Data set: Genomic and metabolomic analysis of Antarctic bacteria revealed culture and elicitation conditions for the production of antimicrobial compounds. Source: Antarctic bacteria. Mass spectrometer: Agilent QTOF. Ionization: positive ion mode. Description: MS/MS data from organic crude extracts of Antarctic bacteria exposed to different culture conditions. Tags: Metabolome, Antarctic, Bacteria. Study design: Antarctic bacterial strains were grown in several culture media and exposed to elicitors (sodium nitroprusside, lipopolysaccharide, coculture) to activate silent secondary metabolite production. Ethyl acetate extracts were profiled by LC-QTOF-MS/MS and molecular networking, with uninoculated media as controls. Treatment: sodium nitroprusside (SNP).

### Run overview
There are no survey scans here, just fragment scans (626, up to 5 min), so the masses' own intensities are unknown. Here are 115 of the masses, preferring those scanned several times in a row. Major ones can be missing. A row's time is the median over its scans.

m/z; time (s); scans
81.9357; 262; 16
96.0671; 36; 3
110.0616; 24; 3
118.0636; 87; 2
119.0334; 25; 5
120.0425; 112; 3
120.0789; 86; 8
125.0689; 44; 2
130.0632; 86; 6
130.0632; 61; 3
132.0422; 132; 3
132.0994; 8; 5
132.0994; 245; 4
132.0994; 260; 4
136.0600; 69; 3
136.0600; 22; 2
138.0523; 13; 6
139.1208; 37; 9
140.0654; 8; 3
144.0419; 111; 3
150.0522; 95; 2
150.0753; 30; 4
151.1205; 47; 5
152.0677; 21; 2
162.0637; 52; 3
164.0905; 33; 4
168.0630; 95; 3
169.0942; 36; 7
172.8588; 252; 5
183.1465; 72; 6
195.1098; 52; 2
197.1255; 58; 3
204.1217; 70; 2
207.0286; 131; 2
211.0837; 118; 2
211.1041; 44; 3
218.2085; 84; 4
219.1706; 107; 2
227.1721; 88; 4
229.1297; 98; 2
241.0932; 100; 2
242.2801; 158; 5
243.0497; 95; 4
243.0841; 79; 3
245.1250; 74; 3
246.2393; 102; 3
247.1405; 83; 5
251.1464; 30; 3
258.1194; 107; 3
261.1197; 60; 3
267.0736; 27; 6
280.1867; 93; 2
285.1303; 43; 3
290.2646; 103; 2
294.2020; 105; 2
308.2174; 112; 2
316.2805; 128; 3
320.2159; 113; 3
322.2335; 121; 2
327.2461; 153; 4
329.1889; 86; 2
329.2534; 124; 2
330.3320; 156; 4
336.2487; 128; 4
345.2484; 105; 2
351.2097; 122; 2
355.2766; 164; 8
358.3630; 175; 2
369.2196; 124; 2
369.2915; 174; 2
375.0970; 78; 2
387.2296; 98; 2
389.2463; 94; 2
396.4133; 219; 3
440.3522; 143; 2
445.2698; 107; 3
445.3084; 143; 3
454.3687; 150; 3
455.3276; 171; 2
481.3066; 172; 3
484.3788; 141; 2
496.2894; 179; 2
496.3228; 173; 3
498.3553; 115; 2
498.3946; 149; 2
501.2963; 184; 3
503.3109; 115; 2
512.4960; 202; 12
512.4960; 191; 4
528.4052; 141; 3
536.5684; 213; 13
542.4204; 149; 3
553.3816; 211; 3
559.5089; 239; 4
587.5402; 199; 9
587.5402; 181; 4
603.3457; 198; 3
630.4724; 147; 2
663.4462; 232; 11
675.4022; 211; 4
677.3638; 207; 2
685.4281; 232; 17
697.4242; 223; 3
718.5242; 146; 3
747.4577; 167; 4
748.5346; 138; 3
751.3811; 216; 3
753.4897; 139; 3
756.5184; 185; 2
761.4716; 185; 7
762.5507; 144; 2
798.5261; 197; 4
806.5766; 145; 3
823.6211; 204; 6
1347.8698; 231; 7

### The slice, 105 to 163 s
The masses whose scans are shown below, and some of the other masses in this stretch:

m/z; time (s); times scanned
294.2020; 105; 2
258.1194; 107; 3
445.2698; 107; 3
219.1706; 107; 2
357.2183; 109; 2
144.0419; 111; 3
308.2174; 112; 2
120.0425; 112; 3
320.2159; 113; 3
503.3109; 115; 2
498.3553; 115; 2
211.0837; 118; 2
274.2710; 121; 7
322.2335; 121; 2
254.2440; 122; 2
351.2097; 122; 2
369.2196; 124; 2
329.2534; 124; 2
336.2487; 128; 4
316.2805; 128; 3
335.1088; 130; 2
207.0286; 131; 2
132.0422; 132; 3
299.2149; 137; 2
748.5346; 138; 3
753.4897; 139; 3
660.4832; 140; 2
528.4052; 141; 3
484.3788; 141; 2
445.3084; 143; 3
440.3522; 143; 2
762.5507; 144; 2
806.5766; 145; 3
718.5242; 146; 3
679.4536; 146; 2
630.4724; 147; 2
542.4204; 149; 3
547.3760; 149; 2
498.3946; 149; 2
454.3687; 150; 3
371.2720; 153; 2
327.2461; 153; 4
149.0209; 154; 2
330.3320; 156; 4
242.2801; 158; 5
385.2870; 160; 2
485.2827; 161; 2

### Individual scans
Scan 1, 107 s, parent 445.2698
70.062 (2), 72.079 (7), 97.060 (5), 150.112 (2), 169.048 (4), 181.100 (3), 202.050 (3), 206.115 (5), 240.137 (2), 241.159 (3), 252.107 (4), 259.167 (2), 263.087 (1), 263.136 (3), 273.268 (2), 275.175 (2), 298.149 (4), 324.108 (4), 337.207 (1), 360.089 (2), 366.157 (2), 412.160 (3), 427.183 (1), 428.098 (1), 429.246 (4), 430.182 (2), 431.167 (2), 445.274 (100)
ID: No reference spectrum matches. No confident formula. By mass alone: 150.112 C6H16NO3+, 72.079 C4H10N+.

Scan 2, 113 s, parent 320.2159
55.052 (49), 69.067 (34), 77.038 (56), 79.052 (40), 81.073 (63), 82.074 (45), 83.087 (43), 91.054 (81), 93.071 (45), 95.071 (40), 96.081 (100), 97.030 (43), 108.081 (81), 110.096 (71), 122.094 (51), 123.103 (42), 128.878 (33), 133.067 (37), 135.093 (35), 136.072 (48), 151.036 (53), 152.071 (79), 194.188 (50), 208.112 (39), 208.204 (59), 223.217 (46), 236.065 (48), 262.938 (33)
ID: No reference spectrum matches. No confident formula. By mass alone: 108.081 C7H10N+, 96.081 C6H10N+, 93.071 C7H9+, 91.054 C7H7+, 55.052 C4H7+. Commonly read as 91.054 (benzyl or tropylium), though other structures fit.

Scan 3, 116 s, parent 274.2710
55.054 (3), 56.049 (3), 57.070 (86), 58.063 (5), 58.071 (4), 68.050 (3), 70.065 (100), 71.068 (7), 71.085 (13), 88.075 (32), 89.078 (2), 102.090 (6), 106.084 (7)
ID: The ion is C16H36NO2+. (p = 0.99).
Peak formulas, by exact mass:
  57.070 C4H9+
  70.065 C4H8N+
  71.085 C5H11+
  88.075 C4H10NO+
  102.090 C5H12NO+
Candidates, with the chance of each:
  Lauryldiethanolamine, CCCCCCCCCCCCN(CCO)CCO as [M+H]+ 33%
  2-[2-ethyldecyl(2-hydroxyethyl)amino]ethanol, CCCCCCCCC(CC)CN(CCO)CCO as [M+H]+ 5%
  Palmitic acid, CCCCCCCCCCCCCCCC(=O)O as [M+NH4]+ 4%
  not listed 58%

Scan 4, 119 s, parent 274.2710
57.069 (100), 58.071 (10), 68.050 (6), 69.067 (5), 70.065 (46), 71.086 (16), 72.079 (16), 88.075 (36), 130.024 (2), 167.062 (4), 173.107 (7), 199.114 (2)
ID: The ion is C16H36NO2+. (p = 0.99).
Peak formulas, by exact mass:
  57.069 C4H9+
  68.050 C4H6N+
  70.065 C4H8N+
  71.086 C5H11+
  88.075 C4H10NO+
Candidates, with the chance of each:
  Lauryldiethanolamine, CCCCCCCCCCCCN(CCO)CCO as [M+H]+ 33%
  2-[2-ethyldecyl(2-hydroxyethyl)amino]ethanol, CCCCCCCCC(CC)CN(CCO)CCO as [M+H]+ 5%
  Palmitic acid, CCCCCCCCCCCCCCCC(=O)O as [M+NH4]+ 4%
  not listed 58%

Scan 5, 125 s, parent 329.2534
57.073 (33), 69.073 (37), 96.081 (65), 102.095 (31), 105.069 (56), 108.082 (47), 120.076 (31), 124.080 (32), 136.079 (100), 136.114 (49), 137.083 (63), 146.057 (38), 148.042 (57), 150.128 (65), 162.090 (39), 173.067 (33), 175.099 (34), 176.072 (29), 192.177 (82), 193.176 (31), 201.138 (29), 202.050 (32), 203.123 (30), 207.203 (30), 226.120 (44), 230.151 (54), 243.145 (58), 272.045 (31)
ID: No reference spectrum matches. No confident formula. By mass alone: 150.128 C10H16N+, 108.082 C7H10N+, 96.081 C6H10N+.

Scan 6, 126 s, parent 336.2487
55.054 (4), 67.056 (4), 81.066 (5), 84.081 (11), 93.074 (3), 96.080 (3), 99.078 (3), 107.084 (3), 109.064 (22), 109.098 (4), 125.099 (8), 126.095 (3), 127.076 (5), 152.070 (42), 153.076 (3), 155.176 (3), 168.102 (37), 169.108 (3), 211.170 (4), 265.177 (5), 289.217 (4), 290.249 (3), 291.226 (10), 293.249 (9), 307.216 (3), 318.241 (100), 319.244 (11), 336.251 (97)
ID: C18H35NNaO3+; most likely C18H35NO3 as [M+Na]+. No structure assigned. This ion alone may not settle the call. (p = 0.91).
Peak formulas, by exact mass:
  84.081 C5H10N+
  109.064 C7H9O+
  127.076 C7H11O2+
  168.102 C9H14NO2+
  211.170 C13H23O2+
  265.177 C14H26NaO3+
  291.226 C17H32NaO2+
  318.241 C18H33NNaO2+
  336.251 C18H35NNaO3+ (precursor)

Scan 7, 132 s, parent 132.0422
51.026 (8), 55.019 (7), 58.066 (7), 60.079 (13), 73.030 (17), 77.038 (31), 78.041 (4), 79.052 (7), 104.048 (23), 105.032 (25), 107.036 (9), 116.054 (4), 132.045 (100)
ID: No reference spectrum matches. No confident formula. Precursor loses HCN to 105.032, CO to 104.048. By mass alone: 73.030 C3H5O2+, 55.019 C3H3O+.

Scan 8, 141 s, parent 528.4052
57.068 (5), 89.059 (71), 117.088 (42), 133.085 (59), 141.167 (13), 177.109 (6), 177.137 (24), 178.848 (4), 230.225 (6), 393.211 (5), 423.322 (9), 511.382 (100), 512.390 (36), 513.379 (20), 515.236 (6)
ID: The ion is C26H58NO9+. (p = 0.95). Likely class: Organooxygen compounds.
Peak formulas, by exact mass:
  57.068 C4H9+
  89.059 C4H9O2+
  133.085 C6H13O3+
  511.382 C26H55O9+

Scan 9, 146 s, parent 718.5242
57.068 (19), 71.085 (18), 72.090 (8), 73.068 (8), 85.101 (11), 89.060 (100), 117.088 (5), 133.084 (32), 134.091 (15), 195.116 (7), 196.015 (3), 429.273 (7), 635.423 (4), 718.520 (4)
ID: C35H76NO13+; most likely C35H72O13 as [M+NH4]+. No structure assigned. (p = 0.95).
Peak formulas, by exact mass:
  57.068 C4H9+
  71.085 C5H11+
  85.101 C6H13+
  89.060 C4H9O2+
  133.084 C6H13O3+
  195.116 C15H15+
Candidates for C35H72O13 [M+NH4]+, with the chance of each:
  CCCCCCCCCCCOCCOCCOCCOCCOCCOCCOCCOCCOCCOCCOCCOCCO 48%
  not listed 52%

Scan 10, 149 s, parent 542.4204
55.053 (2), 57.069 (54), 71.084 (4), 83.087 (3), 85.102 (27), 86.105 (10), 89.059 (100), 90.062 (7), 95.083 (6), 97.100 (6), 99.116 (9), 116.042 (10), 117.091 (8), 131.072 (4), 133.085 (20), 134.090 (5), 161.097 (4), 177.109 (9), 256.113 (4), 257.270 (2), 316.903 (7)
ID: [M+NH4]+ of C27H56O9; a weak lead is CCCCCCCCCCCOCCOCCOCCOCCOCCOCCOCCOCCO or something close to it. (p = 0.57).
Peak formulas, by exact mass:
  57.069 C4H9+
  71.084 C5H11+
  85.102 C6H13+
  89.059 C4H9O2+
  97.100 C7H13+
  99.116 C7H15+
  117.091 C6H13O2+
  133.085 C6H13O3+

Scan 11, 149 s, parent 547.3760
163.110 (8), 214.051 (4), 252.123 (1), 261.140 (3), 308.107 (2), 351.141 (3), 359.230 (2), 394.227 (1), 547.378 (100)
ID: Appears at about the same time as scan 10, and the two masses fit one molecule, C27H56O9, as [M+NH4]+ there and [M+Na]+ here. So this ion is probably C27H56NaO9+.

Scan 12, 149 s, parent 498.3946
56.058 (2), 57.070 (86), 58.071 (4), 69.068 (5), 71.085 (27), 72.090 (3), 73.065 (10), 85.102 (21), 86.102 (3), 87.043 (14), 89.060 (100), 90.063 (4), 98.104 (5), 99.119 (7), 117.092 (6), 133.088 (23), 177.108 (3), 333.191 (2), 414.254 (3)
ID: The ion is C25H56NO8+. (p = 0.96).
Peak formulas, by exact mass:
  57.070 C4H9+
  69.068 C5H9+
  71.085 C5H11+
  73.065 C4H9O+
  85.102 C6H13+
  87.043 C4H7O2+
  89.060 C4H9O2+
  117.092 C6H13O2+

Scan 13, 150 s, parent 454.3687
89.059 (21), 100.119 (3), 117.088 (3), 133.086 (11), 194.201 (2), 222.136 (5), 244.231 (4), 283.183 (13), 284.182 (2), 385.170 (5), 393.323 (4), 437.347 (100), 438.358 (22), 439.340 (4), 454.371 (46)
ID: C23H52NO7+; most likely C23H48O7 as [M+NH4]+. No structure assigned. A better scan would help confirm this. (p = 0.92).
Peak formulas, by exact mass:
  89.059 C4H9O2+
  133.086 C6H13O3+
  393.323 C21H45O6+
  437.347 C23H49O7+
  454.371 C23H52NO7+ (precursor)
Candidates for C23H48O7 [M+NH4]+, with the chance of each:
  CCCCCCCCCCCOCCOCCOCCOCCOCCOCCO 19%
  not listed 81%

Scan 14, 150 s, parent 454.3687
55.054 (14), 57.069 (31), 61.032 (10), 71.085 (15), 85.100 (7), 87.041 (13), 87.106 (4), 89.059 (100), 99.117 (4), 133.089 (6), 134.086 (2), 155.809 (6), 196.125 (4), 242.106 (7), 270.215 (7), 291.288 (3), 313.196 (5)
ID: [M+NH4]+ of C23H48O7; a weak lead is CCCCCCCCCCCOCCOCCOCCOCCOCCOCCO or something close to it. (p = 0.50).
Peak formulas, by exact mass:
  55.054 C4H7+
  57.069 C4H9+
  71.085 C5H11+
  85.100 C6H13+
  89.059 C4H9O2+

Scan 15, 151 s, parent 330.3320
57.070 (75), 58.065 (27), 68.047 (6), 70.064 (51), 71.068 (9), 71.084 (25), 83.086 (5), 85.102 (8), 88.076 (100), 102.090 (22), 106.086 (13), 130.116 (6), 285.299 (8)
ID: [M+H]+ of C20H43NO2; a weak lead is 2-[hexadecyl(2-hydroxyethyl)amino]ethanol, CCCCCCCCCCCCCCCCN(CCO)CCO or something close to it. (p = 0.54).
Peak formulas, by exact mass:
  57.070 C4H9+
  58.065 C3H8N+
  70.064 C4H8N+
  71.084 C5H11+
  83.086 C6H11+
  85.102 C6H13+
  88.076 C4H10NO+
  102.090 C5H12NO+
  106.086 C4H12NO2+

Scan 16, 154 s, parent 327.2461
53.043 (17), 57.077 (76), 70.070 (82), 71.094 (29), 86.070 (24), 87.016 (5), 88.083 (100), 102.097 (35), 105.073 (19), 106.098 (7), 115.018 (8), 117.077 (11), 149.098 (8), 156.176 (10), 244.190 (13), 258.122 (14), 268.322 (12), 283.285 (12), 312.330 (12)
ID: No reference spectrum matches. No confident formula. By mass alone: 156.176 C10H22N+, 106.098 C3H12N3O+.

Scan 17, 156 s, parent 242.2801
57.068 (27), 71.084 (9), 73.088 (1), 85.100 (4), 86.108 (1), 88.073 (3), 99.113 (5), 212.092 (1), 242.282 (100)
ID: The ion is C16H36N+. (p = 0.92).
Peak formulas, by exact mass:
  57.068 C4H9+
  85.100 C6H13+
  242.282 C16H36N+ (precursor)

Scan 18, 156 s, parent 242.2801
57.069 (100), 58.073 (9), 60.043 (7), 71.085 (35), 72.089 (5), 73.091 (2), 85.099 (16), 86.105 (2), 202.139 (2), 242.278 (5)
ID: The ion is C16H36N+. (p = 1.00). Likely class: Organonitrogen compounds.
Peak formulas, by exact mass:
  57.069 C4H9+
  71.085 C5H11+
  85.099 C6H13+

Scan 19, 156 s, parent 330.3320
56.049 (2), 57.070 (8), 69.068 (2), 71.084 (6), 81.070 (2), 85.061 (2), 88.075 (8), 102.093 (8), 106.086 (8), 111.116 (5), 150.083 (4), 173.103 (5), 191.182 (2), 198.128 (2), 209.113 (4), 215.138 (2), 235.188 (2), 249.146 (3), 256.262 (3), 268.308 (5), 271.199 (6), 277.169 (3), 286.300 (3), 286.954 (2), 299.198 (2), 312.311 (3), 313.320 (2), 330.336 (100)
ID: The ion is C20H44NO2+. A better scan would help confirm this.

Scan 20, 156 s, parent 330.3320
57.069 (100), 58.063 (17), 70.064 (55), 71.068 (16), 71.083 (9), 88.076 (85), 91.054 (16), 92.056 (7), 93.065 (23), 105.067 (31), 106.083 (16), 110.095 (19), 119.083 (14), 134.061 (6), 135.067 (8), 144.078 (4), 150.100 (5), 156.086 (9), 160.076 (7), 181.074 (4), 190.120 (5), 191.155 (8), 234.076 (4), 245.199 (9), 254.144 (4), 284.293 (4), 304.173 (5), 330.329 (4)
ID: The ion is C20H44NO2+. (p = 0.99).
Peak formulas, by exact mass:
  57.069 C4H9+
  70.064 C4H8N+
  88.076 C4H10NO+
  110.095 C7H12N+
Candidates, with the chance of each:
  2-[hexadecyl(2-hydroxyethyl)amino]ethanol, CCCCCCCCCCCCCCCCN(CCO)CCO as [M+H]+ 53%
  eicosanoate, CCCCCCCCCCCCCCCCCCCC(=O)O as [M+NH4]+ 4%
  not listed 43%

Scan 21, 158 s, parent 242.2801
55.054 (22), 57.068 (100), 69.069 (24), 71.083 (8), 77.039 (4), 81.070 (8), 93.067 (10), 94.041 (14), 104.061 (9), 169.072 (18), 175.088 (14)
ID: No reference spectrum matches. No confident formula.

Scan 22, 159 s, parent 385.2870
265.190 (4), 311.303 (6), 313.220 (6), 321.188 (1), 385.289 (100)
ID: Ion formula probably C20H42NaO5+. This ion alone may not settle the call.

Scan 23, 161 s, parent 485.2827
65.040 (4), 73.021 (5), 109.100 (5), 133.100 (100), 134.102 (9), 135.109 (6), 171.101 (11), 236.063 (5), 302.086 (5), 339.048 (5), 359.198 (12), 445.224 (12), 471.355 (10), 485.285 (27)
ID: Tentatively CCCc1ccc(C2OC(C(O)CO)C3OC(c4ccc(CCC)cc4)OC(CCC)C3O2)cc1 (C29H40O6, [M+H]+). A better scan would help confirm this. (p = 0.52).
Peak formulas, by exact mass:
  109.100 C8H13+
  133.100 C10H13+
  171.101 C9H15O3+
  485.285 C29H41O6+ (precursor)
Candidates for C29H40O6 [M+H]+, with the chance of each:
  CCCc1ccc(C2OC(C(O)CO)C3OC(c4ccc(CCC)cc4)OC(CCC)C3O2)cc1 52%
  not listed 48%

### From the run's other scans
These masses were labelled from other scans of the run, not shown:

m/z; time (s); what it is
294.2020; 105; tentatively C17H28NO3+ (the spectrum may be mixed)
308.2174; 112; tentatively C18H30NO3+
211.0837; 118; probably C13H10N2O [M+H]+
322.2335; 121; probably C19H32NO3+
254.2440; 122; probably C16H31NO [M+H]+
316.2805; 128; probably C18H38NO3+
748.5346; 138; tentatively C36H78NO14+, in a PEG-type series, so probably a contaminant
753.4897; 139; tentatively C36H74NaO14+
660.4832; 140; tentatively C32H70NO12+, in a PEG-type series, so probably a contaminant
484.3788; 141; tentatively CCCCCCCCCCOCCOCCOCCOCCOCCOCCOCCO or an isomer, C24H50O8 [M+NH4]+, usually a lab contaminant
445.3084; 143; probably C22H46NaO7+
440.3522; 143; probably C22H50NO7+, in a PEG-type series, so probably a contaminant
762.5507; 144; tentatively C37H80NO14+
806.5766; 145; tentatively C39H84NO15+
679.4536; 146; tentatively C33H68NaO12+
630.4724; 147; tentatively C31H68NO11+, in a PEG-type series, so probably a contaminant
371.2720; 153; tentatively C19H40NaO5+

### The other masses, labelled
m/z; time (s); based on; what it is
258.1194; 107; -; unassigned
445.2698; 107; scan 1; unassigned
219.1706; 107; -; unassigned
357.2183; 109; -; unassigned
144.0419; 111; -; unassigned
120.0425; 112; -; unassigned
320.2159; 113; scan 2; unassigned
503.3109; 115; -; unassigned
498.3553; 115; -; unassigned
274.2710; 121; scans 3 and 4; C16H36NO2+
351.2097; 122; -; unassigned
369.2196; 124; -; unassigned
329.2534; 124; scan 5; unassigned
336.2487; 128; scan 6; probably C18H35NO3 [M+Na]+
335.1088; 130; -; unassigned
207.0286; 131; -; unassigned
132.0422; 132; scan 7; unassigned
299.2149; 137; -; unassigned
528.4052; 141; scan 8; C26H58NO9+, in a PEG-type series, so probably a contaminant
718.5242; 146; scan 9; probably C35H72O13 [M+NH4]+
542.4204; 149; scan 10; tentatively CCCCCCCCCCCOCCOCCOCCOCCOCCOCCOCCOCCO or an isomer, C27H56O9 [M+NH4]+, usually a lab contaminant
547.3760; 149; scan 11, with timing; probably [M+Na]+ of the molecule that gives 542.4204 (tentatively CCCCCCCCCCCOCCOCCOCCOCCOCCOCCOCCOCCO or an isomer), usually a lab contaminant
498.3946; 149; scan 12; C25H56NO8+, in a PEG-type series, so probably a contaminant
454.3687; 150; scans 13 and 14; tentatively CCCCCCCCCCCOCCOCCOCCOCCOCCOCCO or an isomer, C23H48O7 [M+NH4]+, usually a lab contaminant
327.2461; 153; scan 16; unassigned
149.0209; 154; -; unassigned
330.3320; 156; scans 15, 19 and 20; tentatively 2-[hexadecyl(2-hydroxyethyl)amino]ethanol or an isomer, C20H43NO2 [M+H]+, usually a lab contaminant
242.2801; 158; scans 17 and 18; C16H36N+
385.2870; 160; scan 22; tentatively C20H42NaO5+
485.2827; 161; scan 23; tentatively CCCc1ccc(C2OC(C(O)CO)C3OC(c4ccc(CCC)cc4)OC(CCC)C3O2)cc1, C29H40O6 [M+H]+

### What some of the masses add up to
- At 149 s, 2 masses probably come from one molecule, tentatively CCCCCCCCCCCOCCOCCOCCOCCOCCOCCOCCOCCO or an isomer (C27H56O9), usually a lab contaminant: 542.4204 [M+NH4]+ and 547.3760 [M+Na]+.